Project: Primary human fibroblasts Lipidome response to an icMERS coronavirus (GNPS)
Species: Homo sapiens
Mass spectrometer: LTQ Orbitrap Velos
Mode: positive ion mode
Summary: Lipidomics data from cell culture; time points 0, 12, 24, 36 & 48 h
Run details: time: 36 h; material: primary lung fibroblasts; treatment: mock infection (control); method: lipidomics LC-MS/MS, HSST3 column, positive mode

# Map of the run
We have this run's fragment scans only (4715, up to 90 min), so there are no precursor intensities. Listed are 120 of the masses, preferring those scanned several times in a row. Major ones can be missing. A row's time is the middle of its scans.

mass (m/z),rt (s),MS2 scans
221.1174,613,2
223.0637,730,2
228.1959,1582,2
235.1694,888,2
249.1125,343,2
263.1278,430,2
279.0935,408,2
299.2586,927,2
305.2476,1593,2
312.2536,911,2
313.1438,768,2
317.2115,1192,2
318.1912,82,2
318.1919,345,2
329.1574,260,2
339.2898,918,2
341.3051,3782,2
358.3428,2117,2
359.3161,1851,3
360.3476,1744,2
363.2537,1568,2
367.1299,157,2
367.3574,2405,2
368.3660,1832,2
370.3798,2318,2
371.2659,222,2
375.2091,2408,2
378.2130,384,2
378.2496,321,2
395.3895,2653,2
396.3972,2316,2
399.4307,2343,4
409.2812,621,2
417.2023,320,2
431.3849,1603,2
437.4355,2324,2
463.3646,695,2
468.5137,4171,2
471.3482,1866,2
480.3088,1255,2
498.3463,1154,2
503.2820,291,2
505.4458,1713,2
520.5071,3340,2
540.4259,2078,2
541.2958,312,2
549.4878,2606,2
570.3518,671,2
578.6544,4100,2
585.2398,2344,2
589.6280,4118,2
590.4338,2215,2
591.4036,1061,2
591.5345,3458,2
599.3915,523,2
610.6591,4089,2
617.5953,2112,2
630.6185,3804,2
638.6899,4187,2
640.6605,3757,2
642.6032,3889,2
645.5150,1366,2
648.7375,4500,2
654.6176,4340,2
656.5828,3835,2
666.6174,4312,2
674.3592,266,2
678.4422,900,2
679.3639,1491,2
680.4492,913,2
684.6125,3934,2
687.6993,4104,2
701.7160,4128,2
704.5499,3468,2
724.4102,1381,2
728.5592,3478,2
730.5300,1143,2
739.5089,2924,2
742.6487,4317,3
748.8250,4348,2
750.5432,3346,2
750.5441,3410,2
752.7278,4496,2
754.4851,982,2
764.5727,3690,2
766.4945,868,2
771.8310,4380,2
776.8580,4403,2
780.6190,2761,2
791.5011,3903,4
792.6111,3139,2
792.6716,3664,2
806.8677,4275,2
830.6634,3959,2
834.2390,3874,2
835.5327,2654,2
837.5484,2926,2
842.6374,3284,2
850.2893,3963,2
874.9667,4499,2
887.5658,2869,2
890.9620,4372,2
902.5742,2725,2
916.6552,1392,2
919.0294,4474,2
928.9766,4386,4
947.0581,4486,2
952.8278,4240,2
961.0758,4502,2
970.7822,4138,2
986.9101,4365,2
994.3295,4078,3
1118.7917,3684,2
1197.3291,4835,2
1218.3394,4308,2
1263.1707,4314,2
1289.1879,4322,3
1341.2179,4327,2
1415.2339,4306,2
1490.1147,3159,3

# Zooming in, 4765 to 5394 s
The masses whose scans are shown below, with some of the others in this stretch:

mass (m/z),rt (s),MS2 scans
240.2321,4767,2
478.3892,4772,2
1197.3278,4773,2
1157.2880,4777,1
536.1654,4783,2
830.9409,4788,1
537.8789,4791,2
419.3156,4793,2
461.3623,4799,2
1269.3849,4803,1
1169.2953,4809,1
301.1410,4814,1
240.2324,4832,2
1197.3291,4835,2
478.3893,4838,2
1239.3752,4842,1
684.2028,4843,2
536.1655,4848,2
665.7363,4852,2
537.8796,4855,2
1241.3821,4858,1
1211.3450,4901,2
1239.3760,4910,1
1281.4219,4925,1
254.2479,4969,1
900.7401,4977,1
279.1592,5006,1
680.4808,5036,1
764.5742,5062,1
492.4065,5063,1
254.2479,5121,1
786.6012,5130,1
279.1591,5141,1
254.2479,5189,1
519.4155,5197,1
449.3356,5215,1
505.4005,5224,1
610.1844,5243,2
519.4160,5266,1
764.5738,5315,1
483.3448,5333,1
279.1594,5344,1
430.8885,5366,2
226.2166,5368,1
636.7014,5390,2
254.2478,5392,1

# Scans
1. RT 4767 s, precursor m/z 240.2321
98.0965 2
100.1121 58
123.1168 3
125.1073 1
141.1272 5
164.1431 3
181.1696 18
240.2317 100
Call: Peaks explained: 141.1272 C9H17O+, 100.1121 C6H14N+. Tentative composition C15H30NO+. Estimated probability 0.64.

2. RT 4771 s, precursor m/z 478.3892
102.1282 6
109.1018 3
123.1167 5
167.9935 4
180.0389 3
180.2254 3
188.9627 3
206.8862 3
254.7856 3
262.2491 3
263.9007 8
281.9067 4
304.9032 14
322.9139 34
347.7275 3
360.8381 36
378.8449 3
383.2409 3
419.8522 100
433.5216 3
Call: Tentative composition C29H52NO4+. A better scan would help confirm this. Some main peaks are unassigned, so the spectrum may be mixed.

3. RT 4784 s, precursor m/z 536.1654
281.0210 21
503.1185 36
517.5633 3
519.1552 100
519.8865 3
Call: Likely siloxane background ion. A better scan would help confirm this. Estimated probability 0.93.

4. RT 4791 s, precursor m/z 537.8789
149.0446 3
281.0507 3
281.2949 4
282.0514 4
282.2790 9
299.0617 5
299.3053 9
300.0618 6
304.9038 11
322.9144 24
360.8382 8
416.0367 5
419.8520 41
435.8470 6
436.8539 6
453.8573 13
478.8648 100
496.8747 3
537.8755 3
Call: Likely inorganic or metal-containing ion. Estimated probability 0.80.

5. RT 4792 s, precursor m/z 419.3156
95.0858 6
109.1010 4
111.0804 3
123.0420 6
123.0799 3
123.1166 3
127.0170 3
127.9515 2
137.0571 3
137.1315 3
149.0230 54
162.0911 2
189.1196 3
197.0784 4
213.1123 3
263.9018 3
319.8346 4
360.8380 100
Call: Fragment formulas: 149.0230 C8H5O3+, 109.1010 C8H13+, 95.0858 C7H11+. Ion C26H43O4+, likely [M+H]+ of C26H42O4; structure open. Some main peaks are unassigned, so the spectrum may be mixed.

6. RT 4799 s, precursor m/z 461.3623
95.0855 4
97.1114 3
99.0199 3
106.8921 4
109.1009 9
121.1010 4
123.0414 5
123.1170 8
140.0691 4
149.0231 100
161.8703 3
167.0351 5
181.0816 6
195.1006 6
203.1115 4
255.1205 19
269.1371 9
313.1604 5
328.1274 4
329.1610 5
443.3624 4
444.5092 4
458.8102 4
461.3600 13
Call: Tentative composition C29H49O4+. A better scan would help confirm this. Estimated probability 0.70.

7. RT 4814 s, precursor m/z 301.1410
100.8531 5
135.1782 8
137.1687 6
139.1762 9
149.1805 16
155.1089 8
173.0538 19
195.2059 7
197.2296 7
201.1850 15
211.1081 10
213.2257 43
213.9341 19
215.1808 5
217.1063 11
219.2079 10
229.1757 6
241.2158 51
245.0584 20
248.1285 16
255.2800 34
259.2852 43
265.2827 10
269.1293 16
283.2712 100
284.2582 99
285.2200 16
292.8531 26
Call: Tentative composition C16H22NaO4+. A better scan would help confirm this.

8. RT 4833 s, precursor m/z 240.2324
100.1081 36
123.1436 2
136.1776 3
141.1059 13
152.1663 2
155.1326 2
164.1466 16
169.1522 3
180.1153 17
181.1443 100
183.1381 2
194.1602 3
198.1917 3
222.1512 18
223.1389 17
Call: Tentative composition C15H30NO+. A better scan would help confirm this. Some main peaks are unassigned, so the spectrum may be mixed.

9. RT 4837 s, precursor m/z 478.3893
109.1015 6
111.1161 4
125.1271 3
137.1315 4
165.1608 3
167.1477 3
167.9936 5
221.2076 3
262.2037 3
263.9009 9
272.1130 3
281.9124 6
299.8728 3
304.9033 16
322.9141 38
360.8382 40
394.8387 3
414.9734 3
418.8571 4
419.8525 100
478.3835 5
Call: Tentative composition C29H52NO4+. A better scan would help confirm this. Some main peaks are unassigned, so the spectrum may be mixed.

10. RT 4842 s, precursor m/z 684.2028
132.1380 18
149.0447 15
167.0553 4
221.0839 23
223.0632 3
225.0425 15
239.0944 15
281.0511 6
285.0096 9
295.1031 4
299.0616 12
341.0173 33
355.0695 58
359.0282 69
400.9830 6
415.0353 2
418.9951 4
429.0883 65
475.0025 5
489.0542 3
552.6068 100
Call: Likely siloxane background ion. Estimated probability 0.95.

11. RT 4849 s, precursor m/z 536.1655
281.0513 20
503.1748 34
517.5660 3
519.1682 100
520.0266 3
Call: Likely siloxane background ion. A better scan would help confirm this. Estimated probability 0.93.

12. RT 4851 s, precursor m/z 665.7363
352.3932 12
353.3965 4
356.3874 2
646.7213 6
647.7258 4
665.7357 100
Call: Likely inorganic or metal-containing ion. A better scan would help confirm this. Estimated probability 0.78.

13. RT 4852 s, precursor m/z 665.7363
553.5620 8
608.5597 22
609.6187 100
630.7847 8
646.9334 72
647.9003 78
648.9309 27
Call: Likely inorganic or metal-containing ion. Estimated probability 0.65.

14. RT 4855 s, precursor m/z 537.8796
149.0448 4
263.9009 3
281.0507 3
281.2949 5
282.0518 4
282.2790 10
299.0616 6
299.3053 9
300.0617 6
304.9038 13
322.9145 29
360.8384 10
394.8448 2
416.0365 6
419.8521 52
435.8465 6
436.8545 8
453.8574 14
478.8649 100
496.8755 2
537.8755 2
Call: Likely inorganic or metal-containing ion. Estimated probability 0.80.

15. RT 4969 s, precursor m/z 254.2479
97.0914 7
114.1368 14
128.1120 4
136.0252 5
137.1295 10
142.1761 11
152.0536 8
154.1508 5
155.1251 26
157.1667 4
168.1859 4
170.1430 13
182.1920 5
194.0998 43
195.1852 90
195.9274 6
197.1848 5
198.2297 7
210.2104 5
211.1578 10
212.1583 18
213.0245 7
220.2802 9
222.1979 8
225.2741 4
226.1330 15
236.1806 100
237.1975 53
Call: Tentative composition C16H32NO+. A better scan would help confirm this. Some main peaks are unassigned, so the spectrum may be mixed.

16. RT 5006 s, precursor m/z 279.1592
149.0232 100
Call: Ion C16H23O4+, likely [M+H]+ of C16H22O4; structure open. Estimated probability 0.97. Class: Benzene and substituted derivatives.

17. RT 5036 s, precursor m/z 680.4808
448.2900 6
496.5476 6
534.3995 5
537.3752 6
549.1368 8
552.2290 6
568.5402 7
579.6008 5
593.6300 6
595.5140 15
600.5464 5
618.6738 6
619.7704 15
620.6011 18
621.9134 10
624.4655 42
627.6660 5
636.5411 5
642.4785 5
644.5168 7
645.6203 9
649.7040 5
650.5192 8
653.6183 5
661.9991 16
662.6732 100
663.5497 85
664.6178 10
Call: Tentative composition C42H67NO4P+. Another ion of the same compound would help confirm this.

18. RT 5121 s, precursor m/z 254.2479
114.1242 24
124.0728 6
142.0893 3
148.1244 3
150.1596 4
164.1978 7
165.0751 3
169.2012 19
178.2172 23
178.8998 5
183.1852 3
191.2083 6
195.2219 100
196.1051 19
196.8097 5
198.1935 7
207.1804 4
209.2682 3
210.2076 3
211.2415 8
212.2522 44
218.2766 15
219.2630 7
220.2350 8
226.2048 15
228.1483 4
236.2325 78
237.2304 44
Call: Tentative composition C16H32NO+. Some main peaks are unassigned, so the spectrum may be mixed.

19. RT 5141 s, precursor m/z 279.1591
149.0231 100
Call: Tentatively Dibutyl phthalate, CCCCOC(=O)c1ccccc1C(=O)OCCCC or a related isomer (C16H22O4, [M+H]+). Estimated probability 0.52. Class: Benzene and substituted derivatives.

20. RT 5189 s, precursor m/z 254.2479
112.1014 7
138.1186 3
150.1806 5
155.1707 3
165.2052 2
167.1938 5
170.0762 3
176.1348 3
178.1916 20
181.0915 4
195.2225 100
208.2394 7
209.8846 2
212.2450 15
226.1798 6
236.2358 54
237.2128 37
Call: Tentative composition C16H32NO+. Some main peaks are unassigned, so the spectrum may be mixed.

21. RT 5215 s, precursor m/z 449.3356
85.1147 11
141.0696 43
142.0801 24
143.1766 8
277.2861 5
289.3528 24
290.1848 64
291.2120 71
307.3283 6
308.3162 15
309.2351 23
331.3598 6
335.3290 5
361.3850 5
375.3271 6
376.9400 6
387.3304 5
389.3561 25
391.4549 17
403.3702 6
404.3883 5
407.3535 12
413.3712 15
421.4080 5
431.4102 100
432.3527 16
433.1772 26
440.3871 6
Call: Precursor loses C2H8NO4P to 308.3162. Small ions: 141.0696 C11H9+.

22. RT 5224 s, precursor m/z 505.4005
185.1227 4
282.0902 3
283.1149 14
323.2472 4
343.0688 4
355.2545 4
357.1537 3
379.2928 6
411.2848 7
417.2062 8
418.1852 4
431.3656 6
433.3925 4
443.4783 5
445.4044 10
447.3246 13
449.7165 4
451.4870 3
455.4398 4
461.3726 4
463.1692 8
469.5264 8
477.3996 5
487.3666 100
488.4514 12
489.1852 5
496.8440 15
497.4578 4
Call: Ranked ion formulas (unconfirmed): C30H53N2O4+ 0.09.

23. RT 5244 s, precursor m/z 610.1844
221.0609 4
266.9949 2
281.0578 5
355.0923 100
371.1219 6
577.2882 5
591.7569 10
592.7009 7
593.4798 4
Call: Likely siloxane background ion. A better scan would help confirm this. Estimated probability 0.93.

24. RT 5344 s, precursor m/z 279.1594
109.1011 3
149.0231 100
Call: Tentatively Dibutyl phthalate, CCCCOC(=O)c1ccccc1C(=O)OCCCC or a related isomer (C16H22O4, [M+H]+). Estimated probability 0.52. Class: Benzene and substituted derivatives.

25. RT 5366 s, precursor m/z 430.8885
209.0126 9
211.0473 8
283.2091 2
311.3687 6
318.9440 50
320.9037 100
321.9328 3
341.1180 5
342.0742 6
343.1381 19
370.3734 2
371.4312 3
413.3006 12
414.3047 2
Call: Likely inorganic or metal-containing ion. A better scan would help confirm this. Estimated probability 0.78.

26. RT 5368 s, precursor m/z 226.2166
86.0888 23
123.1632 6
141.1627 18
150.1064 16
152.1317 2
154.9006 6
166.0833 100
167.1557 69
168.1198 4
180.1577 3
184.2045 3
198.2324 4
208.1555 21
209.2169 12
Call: Tentative composition C14H28NO+. Another ion of the same compound would help confirm this. Some main peaks are unassigned, so the spectrum may be mixed.

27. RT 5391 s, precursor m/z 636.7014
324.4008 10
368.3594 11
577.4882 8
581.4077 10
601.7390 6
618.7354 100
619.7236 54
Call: Tentative composition C43H90NO+.

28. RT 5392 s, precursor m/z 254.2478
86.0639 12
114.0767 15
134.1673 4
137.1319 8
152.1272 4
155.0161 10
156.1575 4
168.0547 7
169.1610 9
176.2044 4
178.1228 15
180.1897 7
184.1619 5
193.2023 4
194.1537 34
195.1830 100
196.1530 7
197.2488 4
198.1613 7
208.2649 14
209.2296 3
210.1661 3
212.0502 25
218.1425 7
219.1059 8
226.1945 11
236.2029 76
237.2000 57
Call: Tentative composition C16H32NO+. A better scan would help confirm this. Some main peaks are unassigned, so the spectrum may be mixed.

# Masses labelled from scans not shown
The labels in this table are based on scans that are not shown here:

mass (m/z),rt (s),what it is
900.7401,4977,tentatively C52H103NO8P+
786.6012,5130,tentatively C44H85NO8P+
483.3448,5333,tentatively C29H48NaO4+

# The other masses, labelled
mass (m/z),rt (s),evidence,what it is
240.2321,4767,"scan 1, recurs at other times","tentatively C15H30NO+ (perhaps background, or a peak's tail)"
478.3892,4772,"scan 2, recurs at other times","tentatively C29H52NO4+ (the spectrum may be mixed) (perhaps background, or a peak's tail)"
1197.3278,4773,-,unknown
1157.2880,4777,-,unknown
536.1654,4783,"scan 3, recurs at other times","probably a siloxane background ion (perhaps background, or a peak's tail)"
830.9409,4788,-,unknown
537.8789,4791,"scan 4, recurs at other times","probably an inorganic or metal-containing ion (perhaps background, or a peak's tail)"
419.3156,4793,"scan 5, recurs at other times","probably C26H42O4 [M+H]+ (the spectrum may be mixed) (perhaps background, or a peak's tail)"
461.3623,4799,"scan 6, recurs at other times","tentatively C29H49O4+ (perhaps background, or a peak's tail)"
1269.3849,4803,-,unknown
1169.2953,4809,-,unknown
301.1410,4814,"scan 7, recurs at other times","tentatively C16H22NaO4+ (perhaps background, or a peak's tail)"
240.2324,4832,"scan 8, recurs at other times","tentatively C15H30NO+ (the spectrum may be mixed) (perhaps background, or a peak's tail)"
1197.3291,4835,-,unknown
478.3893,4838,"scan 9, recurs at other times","tentatively C29H52NO4+ (the spectrum may be mixed) (perhaps background, or a peak's tail)"
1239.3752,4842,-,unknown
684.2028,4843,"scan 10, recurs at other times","probably a siloxane background ion (perhaps background, or a peak's tail)"
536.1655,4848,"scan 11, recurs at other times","probably a siloxane background ion (perhaps background, or a peak's tail)"
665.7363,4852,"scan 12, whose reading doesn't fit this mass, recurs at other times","unknown (perhaps background, or a peak's tail)"
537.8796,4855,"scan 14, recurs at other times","probably an inorganic or metal-containing ion (perhaps background, or a peak's tail)"
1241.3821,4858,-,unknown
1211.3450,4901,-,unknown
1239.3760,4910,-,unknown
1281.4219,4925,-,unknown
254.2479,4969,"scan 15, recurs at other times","tentatively C16H32NO+ (the spectrum may be mixed) (perhaps background, or a peak's tail)"
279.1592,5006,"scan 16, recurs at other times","probably C16H22O4 [M+H]+ (perhaps background, or a peak's tail)"
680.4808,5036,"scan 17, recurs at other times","tentatively C42H67NO4P+ (perhaps background, or a peak's tail)"
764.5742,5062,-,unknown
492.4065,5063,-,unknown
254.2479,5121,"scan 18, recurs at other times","tentatively C16H32NO+ (the spectrum may be mixed) (perhaps background, or a peak's tail)"
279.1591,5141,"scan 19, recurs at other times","tentatively Dibutyl phthalate or an isomer, C16H22O4 [M+H]+, usually a lab contaminant (perhaps background, or a peak's tail)"
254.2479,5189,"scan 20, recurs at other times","tentatively C16H32NO+ (the spectrum may be mixed) (perhaps background, or a peak's tail)"
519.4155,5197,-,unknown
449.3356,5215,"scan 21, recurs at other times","unknown (perhaps background, or a peak's tail)"
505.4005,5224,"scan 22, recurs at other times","unknown (perhaps background, or a peak's tail)"
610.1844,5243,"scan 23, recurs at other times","probably a siloxane background ion (perhaps background, or a peak's tail)"
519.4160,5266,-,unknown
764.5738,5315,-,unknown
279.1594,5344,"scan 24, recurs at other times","tentatively Dibutyl phthalate or an isomer, C16H22O4 [M+H]+, usually a lab contaminant (perhaps background, or a peak's tail)"
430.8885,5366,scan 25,probably an inorganic or metal-containing ion
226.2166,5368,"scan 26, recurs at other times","tentatively C14H28NO+ (the spectrum may be mixed) (perhaps background, or a peak's tail)"
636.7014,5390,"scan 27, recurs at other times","tentatively C43H90NO+ (perhaps background, or a peak's tail)"
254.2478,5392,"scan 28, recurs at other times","tentatively C16H32NO+ (the spectrum may be mixed) (perhaps background, or a peak's tail)"